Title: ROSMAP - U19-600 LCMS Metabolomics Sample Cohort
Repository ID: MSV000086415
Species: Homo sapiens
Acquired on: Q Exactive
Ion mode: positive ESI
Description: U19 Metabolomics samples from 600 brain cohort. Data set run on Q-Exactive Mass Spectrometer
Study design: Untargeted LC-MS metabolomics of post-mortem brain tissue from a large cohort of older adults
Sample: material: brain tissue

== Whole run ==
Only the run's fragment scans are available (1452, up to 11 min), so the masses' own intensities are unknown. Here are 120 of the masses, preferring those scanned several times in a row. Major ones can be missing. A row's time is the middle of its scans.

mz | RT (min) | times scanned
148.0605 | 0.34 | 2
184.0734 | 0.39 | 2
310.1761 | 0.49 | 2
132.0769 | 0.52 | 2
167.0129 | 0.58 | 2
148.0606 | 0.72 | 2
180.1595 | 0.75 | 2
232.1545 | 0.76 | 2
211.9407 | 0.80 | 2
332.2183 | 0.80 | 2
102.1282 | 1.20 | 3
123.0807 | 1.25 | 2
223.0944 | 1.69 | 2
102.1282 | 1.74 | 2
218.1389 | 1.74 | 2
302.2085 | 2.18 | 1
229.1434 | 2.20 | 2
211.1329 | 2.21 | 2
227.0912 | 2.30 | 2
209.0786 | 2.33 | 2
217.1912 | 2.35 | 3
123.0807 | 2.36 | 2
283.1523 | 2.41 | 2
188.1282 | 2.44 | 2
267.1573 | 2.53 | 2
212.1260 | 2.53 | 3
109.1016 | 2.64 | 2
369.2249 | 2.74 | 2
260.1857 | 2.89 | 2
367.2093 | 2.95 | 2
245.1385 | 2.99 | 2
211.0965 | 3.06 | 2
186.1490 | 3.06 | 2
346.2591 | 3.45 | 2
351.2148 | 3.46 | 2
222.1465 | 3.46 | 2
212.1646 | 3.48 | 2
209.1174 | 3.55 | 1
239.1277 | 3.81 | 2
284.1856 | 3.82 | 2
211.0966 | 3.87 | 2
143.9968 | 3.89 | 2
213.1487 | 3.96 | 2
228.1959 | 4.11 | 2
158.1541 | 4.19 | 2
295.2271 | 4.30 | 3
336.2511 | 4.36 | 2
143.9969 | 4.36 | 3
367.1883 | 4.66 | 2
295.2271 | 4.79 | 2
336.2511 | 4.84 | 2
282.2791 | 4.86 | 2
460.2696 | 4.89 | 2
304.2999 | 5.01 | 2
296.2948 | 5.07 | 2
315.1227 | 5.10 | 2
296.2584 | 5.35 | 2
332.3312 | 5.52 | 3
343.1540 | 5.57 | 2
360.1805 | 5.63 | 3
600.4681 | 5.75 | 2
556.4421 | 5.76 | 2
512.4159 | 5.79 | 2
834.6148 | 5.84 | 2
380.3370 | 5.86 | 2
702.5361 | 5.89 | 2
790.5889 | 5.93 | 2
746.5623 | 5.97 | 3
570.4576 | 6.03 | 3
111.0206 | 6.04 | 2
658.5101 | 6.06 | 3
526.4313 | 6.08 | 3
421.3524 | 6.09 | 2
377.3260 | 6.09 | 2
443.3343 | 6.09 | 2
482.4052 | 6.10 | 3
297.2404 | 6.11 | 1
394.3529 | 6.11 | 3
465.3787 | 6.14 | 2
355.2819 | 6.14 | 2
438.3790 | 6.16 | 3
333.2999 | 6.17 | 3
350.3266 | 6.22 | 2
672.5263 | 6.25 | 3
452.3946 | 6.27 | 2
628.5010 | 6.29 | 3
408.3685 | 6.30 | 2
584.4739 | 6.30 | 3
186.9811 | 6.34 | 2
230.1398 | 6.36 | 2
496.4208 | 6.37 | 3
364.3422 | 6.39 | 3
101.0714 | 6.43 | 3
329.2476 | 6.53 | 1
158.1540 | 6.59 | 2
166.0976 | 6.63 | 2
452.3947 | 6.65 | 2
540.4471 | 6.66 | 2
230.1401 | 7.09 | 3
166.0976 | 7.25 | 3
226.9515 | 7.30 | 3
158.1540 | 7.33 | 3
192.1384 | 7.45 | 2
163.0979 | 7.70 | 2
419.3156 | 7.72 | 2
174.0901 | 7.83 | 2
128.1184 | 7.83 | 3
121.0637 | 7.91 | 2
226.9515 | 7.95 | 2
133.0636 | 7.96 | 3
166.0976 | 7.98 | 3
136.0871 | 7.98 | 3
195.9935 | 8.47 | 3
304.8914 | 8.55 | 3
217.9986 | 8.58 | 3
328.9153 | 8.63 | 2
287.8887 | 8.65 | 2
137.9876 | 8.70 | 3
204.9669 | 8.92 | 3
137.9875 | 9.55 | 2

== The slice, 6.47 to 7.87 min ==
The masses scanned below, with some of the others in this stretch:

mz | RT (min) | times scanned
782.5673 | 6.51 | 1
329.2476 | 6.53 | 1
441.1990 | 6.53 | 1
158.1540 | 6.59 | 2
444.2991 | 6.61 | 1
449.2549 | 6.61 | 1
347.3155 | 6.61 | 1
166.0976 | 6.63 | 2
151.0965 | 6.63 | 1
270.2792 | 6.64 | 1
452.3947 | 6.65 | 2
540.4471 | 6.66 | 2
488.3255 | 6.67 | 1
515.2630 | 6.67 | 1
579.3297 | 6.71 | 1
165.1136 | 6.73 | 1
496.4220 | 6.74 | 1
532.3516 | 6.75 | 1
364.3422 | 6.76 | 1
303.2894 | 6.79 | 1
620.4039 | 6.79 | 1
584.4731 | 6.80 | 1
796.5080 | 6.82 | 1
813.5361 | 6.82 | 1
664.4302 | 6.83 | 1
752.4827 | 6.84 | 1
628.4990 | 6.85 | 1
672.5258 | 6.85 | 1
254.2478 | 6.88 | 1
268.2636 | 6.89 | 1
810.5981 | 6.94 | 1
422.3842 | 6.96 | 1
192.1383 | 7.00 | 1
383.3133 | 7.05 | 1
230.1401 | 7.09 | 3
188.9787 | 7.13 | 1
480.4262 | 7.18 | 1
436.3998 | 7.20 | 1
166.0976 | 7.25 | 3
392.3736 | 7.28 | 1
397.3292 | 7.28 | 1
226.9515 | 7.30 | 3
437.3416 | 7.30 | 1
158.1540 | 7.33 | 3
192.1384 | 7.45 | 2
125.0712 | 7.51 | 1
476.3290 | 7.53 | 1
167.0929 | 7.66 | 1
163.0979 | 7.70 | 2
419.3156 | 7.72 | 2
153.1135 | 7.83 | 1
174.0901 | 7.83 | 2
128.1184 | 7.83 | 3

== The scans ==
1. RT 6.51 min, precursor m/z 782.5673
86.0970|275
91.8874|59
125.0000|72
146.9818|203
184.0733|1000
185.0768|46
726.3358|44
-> Ion formula C42H82NNaO8P+; adduct and structure open. Likely class: Glycerophospholipids.
Peaks:
  86.0970 C5H12N+
  146.9818 C2H5NaO4P+

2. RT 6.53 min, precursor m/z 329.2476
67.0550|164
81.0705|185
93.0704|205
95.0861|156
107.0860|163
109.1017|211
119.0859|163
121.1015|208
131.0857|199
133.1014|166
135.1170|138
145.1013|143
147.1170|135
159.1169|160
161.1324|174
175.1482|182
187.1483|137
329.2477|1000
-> Ion formula C22H33O2+; adduct and structure open.
Peaks:
  67.0550 C5H7+
  81.0705 C6H9+
  93.0704 C7H9+
  95.0861 C7H11+
  107.0860 C8H11+
  109.1017 C8H13+
  119.0859 C9H11+
  121.1015 C9H13+
  131.0857 C10H11+ (loss of C12H22O2)
  133.1014 C10H13+ (loss of C12H20O2)
  135.1170 C10H15+ (loss of C12H18O2)
  145.1013 C11H13+ (loss of C11H20O2)
  147.1170 C11H15+ (loss of C11H18O2)
  159.1169 C12H15+ (loss of C10H18O2)
  161.1324 C12H17+ (loss of C10H16O2)
  175.1482 C13H19+ (loss of C9H14O2)
  187.1483 C14H19+ (loss of C8H14O2)
  329.2477 C22H33O2+ precursor

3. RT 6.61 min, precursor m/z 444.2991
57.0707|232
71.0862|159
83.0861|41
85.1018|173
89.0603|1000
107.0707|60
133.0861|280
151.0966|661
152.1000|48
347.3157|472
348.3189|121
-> [M+NH4]+ of C20H42O7S; probably 2-[2-(2-tetradecoxyethoxy)ethoxy]ethyl hydrogen sulfate, CCCCCCCCCCCCCCOCCOCCOCCOS(=O)(=O)O or a near isomer.
Peaks:
  57.0707 C4H9+
  71.0862 C5H11+
  83.0861 C6H11+
  85.1018 C6H13+
  89.0603 C4H9O2+
  107.0707 C4H11O3+
  133.0861 C6H13O3+
  151.0966 C6H15O4+
  347.3157 C20H43O4+ (loss of H3NO3S)

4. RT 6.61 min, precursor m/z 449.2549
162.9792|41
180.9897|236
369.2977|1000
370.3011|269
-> Elutes with scan 3, and together they fit one molecule, C20H42O7S, as [M+NH4]+ there and [M+Na]+ here. Tentatively 2-[2-(2-tetradecoxyethoxy)ethoxy]ethyl hydrogen sulfate, CCCCCCCCCCCCCCOCCOCCOCCOS(=O)(=O)O or a related isomer (C20H42O7S, [M+Na]+). Another ion of the same compound would help confirm this.
Peaks:
  369.2977 C20H42NaO4+ (loss of SO3)

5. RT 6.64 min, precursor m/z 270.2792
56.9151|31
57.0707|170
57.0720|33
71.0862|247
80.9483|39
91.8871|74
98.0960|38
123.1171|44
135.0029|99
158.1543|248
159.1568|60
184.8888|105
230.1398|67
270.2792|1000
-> C17H36NO+; most likely C17H35NO as [M+H]+. No structure assigned.
Peaks:
  57.0707 C4H9+
  71.0862 C5H11+ (loss of C12H25NO)
  98.0960 C6H12N+ (loss of C11H24O)
  123.1171 C9H15+
  158.1543 C9H20NO+ (loss of C8H16)
  270.2792 C17H36NO+ precursor
Candidates for C17H35NO [M+H]+, with the chance of each:
  N-octylnonanamide, CCCCCCCCNC(=O)CCCCCCCC, p=0.14
  N,N-bis(2-ethylhexyl)formamide, CCCCC(CC)CN(C=O)CC(CC)CCCC, p=0.12
  N,N-dioctylformamide, CCCCCCCCN(C=O)CCCCCCCC, p=0.04
  7-methyl-N-octyloctanamide, CCCCCCCCNC(=O)CCCCCC(C)C, p=0.04
  not listed, p=0.66

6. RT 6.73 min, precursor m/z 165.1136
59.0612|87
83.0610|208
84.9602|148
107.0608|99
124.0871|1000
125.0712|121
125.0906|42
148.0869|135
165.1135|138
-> Ion formula C8H13N4+; adduct and structure open.
Peaks:
  59.0612 C2H7N2+ (loss of C6H6N2)
  83.0610 C4H7N2+ (loss of C4H6N2)
  107.0608 C6H7N2+ (loss of C2H6N2)
  124.0871 C6H10N3+ (loss of C2H3N)
  148.0869 C8H10N3+ (loss of NH3)
  165.1135 C8H13N4+ precursor

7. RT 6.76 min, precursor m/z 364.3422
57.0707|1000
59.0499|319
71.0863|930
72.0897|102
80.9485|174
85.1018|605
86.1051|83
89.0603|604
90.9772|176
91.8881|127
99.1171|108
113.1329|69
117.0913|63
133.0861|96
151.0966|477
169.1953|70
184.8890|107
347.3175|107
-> C20H46NO4+; most likely C20H42O4 as [M+NH4]+. No structure assigned.
Peaks:
  57.0707 C4H9+
  59.0499 C3H7O+
  71.0863 C5H11+
  85.1018 C6H13+
  99.1171 C7H15+
  113.1329 C8H17+
  117.0913 C6H13O2+
  151.0966 C6H15O4+
  169.1953 C12H25+
  347.3175 C20H43O4+ (loss of NH3)
Candidates for C20H42O4 [M+NH4]+, with the chance of each:
  2-[2-(2-tetradecoxyethoxy)ethoxy]ethanol, CCCCCCCCCCCCCCOCCOCCOCCO, p=0.44
  not listed, p=0.56

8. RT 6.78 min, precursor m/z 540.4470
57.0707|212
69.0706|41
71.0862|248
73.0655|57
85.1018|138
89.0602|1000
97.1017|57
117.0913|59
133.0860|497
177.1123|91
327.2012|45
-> C28H62NO8+; most likely C28H58O8 as [M+NH4]+. No structure assigned. Likely class: Organooxygen compounds.
Peaks:
  57.0707 C4H9+
  69.0706 C5H9+
  71.0862 C5H11+
  73.0655 C4H9O+
  85.1018 C6H13+
  97.1017 C7H13+
  117.0913 C6H13O2+
Candidates for C28H58O8 [M+NH4]+, with the chance of each:
  CCCCCCCCCCCCCCOCCOCCOCCOCCOCCOCCOCCO, p=0.48
  not listed, p=0.52

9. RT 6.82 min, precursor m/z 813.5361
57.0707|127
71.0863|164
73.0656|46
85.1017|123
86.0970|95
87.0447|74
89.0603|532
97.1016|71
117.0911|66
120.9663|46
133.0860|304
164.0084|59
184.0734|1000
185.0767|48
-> Low-mass fragments fit 133.0860 C6H13O3+, 117.0911 C6H13O2+, 97.1016 C7H13+, 89.0603 C4H9O2+, 87.0447 C4H7O2+, 86.0970 C5H12N+, 85.1017 C6H13+. Formula: undetermined. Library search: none.

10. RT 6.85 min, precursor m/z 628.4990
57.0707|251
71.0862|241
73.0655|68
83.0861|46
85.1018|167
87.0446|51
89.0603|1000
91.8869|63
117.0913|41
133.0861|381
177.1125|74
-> Level 3: related to the [M+NH4]+ ion of Polidocanol, CCCCCCCCCCCCOCCOCCOCCOCCOCCOCCOCCOCCOCCO, with +C2H4 (+28.0313 Da). That gives C32H66O10 ([M+NH4]+). Reads as C2H4 more (chain two carbons longer, or two methyls). The link is tentative.
Peaks:
  57.0707 C4H9+
  71.0862 C5H11+
  73.0655 C4H9O+
  83.0861 C6H11+
  85.1018 C6H13+
  87.0446 C4H7O2+
  89.0603 C4H9O2+
  117.0913 C6H13O2+
  133.0861 C6H13O3+
  177.1125 C8H17O4+

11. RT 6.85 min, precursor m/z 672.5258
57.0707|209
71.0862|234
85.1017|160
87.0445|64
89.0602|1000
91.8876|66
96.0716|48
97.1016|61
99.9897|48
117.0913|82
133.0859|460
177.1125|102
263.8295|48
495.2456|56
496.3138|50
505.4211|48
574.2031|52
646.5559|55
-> Tentatively CCCCCCCCCCCCCCOCCOCCOCCOCCOCCOCCOCCOCCOCCOCCO or a related isomer (C34H70O11, [M+NH4]+).
Peaks:
  57.0707 C4H9+
  71.0862 C5H11+
  85.1017 C6H13+
  87.0445 C4H7O2+
  89.0602 C4H9O2+
  97.1016 C7H13+
  117.0913 C6H13O2+
  133.0859 C6H13O3+
  177.1125 C8H17O4+

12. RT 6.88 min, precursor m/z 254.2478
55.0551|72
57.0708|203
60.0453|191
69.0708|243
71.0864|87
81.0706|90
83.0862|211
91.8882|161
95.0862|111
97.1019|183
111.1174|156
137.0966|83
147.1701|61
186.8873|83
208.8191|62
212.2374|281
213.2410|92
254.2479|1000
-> Ion formula C16H32NO+; adduct and structure open.
Peaks:
  55.0551 C4H7+ (loss of C12H25NO)
  57.0708 C4H9+ (loss of C12H23NO)
  60.0453 C2H6NO+ (loss of C14H26)
  69.0708 C5H9+ (loss of C11H23NO)
  71.0864 C5H11+ (loss of C11H21NO)
  81.0706 C6H9+ (loss of C10H23NO)
  83.0862 C6H11+ (loss of C10H21NO)
  95.0862 C7H11+ (loss of C9H21NO)
  97.1019 C7H13+ (loss of C9H19NO)
  111.1174 C8H15+ (loss of C8H17NO)
  137.0966 C9H13O+
  212.2374 C14H30N+ (loss of C2H2O)
  254.2479 C16H32NO+ precursor
Candidates for C16H31NO [M+H]+, with the chance of each:
  N-[(E)-tetradec-2-enyl]acetamide, CCCCCCCCCCCC=CCNC(C)=O, p=0.22
  not listed, p=0.78

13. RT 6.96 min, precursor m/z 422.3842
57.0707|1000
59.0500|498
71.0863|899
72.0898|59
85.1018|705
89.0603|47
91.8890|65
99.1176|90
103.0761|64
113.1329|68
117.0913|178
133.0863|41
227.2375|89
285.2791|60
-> C23H52NO5+; most likely C23H48O5 as [M+NH4]+. No structure assigned.
Peaks:
  57.0707 C4H9+
  59.0500 C3H7O+
  71.0863 C5H11+
  85.1018 C6H13+
  99.1176 C7H15+
  103.0761 C5H11O2+
  113.1329 C8H17+
  117.0913 C6H13O2+
  227.2375 C15H31O+
Candidates for C23H48O5 [M+NH4]+, with the chance of each:
  CCCCCCCCCCCCOCC(C)OCC(C)OCC(C)OCCO (in silico), p=0.14
  CCCCCCCCCCCCOCC(C)OCC(C)OCCOCC(C)O (in silico), p=0.03
  not listed, p=0.83

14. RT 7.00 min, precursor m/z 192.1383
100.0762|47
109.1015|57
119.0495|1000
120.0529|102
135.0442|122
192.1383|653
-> Ion formula C12H18NO+; adduct and structure open.
Peaks:
  100.0762 C5H10NO+ (loss of C7H8)
  109.1015 C8H13+ (loss of C4H5NO)
  119.0495 C8H7O+ (loss of C4H11N)
  192.1383 C12H18NO+ precursor

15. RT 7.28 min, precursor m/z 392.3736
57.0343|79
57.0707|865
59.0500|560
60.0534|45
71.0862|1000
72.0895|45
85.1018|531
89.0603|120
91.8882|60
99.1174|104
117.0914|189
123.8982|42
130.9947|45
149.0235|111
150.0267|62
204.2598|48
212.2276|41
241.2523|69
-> C22H50NO4+; most likely C22H46O4 as [M+NH4]+. No structure assigned.
Peaks:
  57.0343 C3H5O+
  57.0707 C4H9+
  59.0500 C3H7O+
  71.0862 C5H11+
  85.1018 C6H13+
  99.1174 C7H15+
  117.0914 C6H13O2+
Candidates for C22H46O4 [M+NH4]+, with the chance of each:
  CCCCCCCCCCCCCOCC(C)OCC(C)OCC(C)O (in silico), p=0.10
  not listed, p=0.90

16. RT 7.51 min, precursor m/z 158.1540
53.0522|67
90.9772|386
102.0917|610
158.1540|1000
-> C9H20NO+; most likely C9H19NO as [M+H]+. No structure assigned.
Peaks:
  102.0917 C5H12NO+ (loss of C4H8)
  158.1540 C9H20NO+ precursor

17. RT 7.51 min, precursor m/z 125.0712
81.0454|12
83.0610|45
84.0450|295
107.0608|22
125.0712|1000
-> Ion formula C6H9N2O+; adduct and structure open.
Peaks:
  81.0454 C4H5N2+ (loss of C2H4O)
  83.0610 C4H7N2+ (loss of C2H2O)
  84.0450 C4H6NO+ (loss of C2H3N)
  107.0608 C6H7N2+ (loss of H2O)
  125.0712 C6H9N2O+ precursor

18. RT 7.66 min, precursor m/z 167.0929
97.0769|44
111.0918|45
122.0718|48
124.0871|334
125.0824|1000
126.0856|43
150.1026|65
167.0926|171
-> C7H11N4O+; most likely C7H10N4O as [M+H]+. No structure assigned. Likely class: Organonitrogen compounds.
Peaks:
  97.0769 C5H9N2+ (loss of C2H2N2O)
  111.0918 C6H11N2+ (loss of CN2O)
  122.0718 C6H8N3+ (loss of CH3NO)
  124.0871 C6H10N3+ (loss of HNCO)
  125.0824 C5H9N4+ (loss of C2H2O)
  167.0926 C7H11N4O+ precursor
Candidates for C7H10N4O [M+H]+, with the chance of each:
  CC(=O)Nc1nc(C)nc(C)n1 (in silico), p=0.06
  CC(=O)Nc1nnc(C)c(C)n1 (in silico), p=0.05
  N-[6-(methylamino)pyrimidin-4-yl]acetamide, CNc1cc(NC(C)=O)ncn1, p=0.04
  not listed, p=0.85

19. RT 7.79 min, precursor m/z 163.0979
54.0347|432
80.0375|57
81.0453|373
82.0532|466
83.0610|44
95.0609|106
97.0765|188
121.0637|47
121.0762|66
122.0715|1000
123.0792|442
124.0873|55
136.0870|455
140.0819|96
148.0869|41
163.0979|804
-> Ion formula C8H11N4+; adduct and structure open.
Peaks:
  54.0347 C3H4N+ (loss of C5H7N3)
  81.0453 C4H5N2+ (loss of C4H6N2)
  83.0610 C4H7N2+ (loss of C4H4N2)
  95.0609 C5H7N2+ (loss of C3H4N2)
  97.0765 C5H9N2+ (loss of C3H2N2)
  121.0762 C7H9N2+ (loss of CH2N2)
  122.0715 C6H8N3+ (loss of C2H3N)
  123.0792 C6H9N3+•
  124.0873 C6H10N3+ (loss of C2HN)
  136.0870 C7H10N3+ (loss of HCN)
  163.0979 C8H11N4+ precursor

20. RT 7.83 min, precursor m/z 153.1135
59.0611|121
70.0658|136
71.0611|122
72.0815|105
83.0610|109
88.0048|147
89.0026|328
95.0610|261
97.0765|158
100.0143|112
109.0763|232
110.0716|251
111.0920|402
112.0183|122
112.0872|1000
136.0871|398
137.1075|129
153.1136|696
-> Ion formula C7H13N4+; adduct and structure open.
Peaks:
  59.0611 C2H7N2+ (loss of C5H6N2)
  70.0658 C4H8N+ (loss of C3H5N3)
  71.0611 C3H7N2+ (loss of C4H6N2)
  72.0815 C4H10N+ (loss of C3H3N3)
  83.0610 C4H7N2+ (loss of C3H6N2)
  95.0610 C5H7N2+ (loss of C2H6N2)
  97.0765 C5H9N2+ (loss of C2H4N2)
  109.0763 C6H9N2+ (loss of CH4N2)
  110.0716 C5H8N3+ (loss of C2H5N)
  111.0920 C6H11N2+ (loss of CH2N2)
  112.0872 C5H10N3+ (loss of C2H3N)
  136.0871 C7H10N3+ (loss of NH3)
  153.1136 C7H13N4+ precursor

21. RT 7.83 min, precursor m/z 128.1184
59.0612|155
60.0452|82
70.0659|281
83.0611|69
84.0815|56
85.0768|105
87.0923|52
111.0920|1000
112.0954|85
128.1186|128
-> Ion formula C6H14N3+; adduct and structure open.
Peaks:
  59.0612 C2H7N2+ (loss of C4H7N)
  70.0659 C4H8N+ (loss of C2H6N2)
  83.0611 C4H7N2+ (loss of C2H7N)
  84.0815 C5H10N+ (loss of CH4N2)
  85.0768 C4H9N2+ (loss of C2H5N)
  87.0923 C4H11N2+ (loss of C2H3N)
  111.0920 C6H11N2+ (loss of NH3)
  128.1186 C6H14N3+ precursor
Candidates for C6H13N3 [M+H]+, with the chance of each:
  2-(2-methyl-4,5-dihydroimidazol-1-yl)ethanamine, CC1=NCCN1CCN, p=0.10
  not listed, p=0.90

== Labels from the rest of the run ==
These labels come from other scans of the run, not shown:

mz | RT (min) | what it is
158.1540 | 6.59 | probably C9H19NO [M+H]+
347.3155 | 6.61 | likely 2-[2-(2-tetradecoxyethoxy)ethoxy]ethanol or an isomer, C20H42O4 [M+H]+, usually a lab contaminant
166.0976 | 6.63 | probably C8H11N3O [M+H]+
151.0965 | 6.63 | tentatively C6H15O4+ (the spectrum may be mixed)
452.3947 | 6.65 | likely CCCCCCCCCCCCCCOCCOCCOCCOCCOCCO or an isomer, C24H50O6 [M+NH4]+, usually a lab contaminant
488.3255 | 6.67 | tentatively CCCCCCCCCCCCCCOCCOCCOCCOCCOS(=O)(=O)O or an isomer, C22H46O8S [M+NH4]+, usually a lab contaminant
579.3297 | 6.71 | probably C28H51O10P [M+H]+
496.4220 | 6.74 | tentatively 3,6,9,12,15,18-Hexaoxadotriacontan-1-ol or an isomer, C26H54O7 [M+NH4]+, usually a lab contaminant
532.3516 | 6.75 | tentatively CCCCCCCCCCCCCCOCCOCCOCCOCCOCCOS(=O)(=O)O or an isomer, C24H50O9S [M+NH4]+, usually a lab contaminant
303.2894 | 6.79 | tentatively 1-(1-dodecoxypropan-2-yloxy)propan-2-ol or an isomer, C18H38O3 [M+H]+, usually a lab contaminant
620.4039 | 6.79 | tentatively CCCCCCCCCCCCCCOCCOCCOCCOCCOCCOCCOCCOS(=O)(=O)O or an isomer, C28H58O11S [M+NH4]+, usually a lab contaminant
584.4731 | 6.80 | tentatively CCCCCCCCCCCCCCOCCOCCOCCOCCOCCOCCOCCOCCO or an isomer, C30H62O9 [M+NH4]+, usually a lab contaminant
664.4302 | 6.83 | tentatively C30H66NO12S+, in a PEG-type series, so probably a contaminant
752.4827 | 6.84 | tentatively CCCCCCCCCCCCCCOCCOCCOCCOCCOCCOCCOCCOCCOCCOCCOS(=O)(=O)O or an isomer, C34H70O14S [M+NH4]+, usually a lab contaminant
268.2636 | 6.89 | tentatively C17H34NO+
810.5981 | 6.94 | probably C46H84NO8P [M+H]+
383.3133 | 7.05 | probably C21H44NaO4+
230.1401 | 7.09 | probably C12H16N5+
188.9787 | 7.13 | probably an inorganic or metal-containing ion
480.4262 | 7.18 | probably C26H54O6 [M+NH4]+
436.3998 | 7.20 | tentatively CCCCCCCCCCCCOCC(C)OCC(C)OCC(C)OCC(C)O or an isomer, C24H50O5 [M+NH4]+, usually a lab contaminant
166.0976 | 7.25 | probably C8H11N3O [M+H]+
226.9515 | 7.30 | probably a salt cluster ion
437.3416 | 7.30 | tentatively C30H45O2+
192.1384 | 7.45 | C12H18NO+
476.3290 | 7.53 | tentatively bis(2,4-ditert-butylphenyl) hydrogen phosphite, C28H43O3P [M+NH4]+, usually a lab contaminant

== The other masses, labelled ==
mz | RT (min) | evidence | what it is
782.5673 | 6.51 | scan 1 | C42H82NNaO8P+
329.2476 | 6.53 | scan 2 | C22H33O2+
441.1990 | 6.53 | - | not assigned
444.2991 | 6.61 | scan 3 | likely 2-[2-(2-tetradecoxyethoxy)ethoxy]ethyl hydrogen sulfate or an isomer, C20H42O7S [M+NH4]+, usually a lab contaminant
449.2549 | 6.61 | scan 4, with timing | probably [M+Na]+ of the molecule that gives 444.2991 (C20H42O7S), usually a lab contaminant
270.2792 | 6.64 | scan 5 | probably C17H35NO [M+H]+
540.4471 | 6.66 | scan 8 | probably C28H58O8 [M+NH4]+, in a PEG-type series, so probably a contaminant
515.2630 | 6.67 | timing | probably [M+2Na-H]+ of the molecule that gives 488.3255 (tentatively CCCCCCCCCCCCCCOCCOCCOCCOCCOS(=O)(=O)O or an isomer), usually a lab contaminant
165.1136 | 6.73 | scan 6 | C8H13N4+
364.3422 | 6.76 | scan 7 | probably C20H42O4 [M+NH4]+, in a PEG-type series, so probably a contaminant
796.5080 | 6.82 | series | likely an ethoxylated polymer, one of a series 44.026 Da apart in neutral mass
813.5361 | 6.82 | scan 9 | not assigned
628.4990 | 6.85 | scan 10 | probably C32H66O10 [M+NH4]+, in a PEG-type series, so probably a contaminant
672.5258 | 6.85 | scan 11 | tentatively CCCCCCCCCCCCCCOCCOCCOCCOCCOCCOCCOCCOCCOCCOCCO or an isomer, C34H70O11 [M+NH4]+, usually a lab contaminant
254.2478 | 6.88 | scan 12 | C16H32NO+
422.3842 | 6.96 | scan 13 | probably C23H48O5 [M+NH4]+
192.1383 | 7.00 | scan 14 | C12H18NO+
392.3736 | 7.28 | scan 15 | probably C22H46O4 [M+NH4]+
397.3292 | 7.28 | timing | probably [M+Na]+ of the molecule that gives 392.3736 (C22H46O4)
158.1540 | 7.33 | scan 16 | probably C9H19NO [M+H]+
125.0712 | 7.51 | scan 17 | C6H9N2O+
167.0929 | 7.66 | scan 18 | probably C7H10N4O [M+H]+
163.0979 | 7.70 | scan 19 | C8H11N4+
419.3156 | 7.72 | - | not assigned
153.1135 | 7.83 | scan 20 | C7H13N4+
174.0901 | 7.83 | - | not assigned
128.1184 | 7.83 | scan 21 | C6H14N3+

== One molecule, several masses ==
- At 6.61 min, 2 masses probably come from one molecule, likely 2-[2-(2-tetradecoxyethoxy)ethoxy]ethyl hydrogen sulfate or an isomer (C20H42O7S), usually a lab contaminant: 444.2991 [M+NH4]+ and 449.2549 [M+Na]+.
- At 6.67 min, 2 masses probably come from one molecule, tentatively CCCCCCCCCCCCCCOCCOCCOCCOCCOS(=O)(=O)O or an isomer (C22H46O8S), usually a lab contaminant: 488.3255 [M+NH4]+ and 515.2630 [M+2Na-H]+.
- At 7.28 min, 2 masses probably come from one molecule, C22H46O4: 392.3736 [M+NH4]+ and 397.3292 [M+Na]+.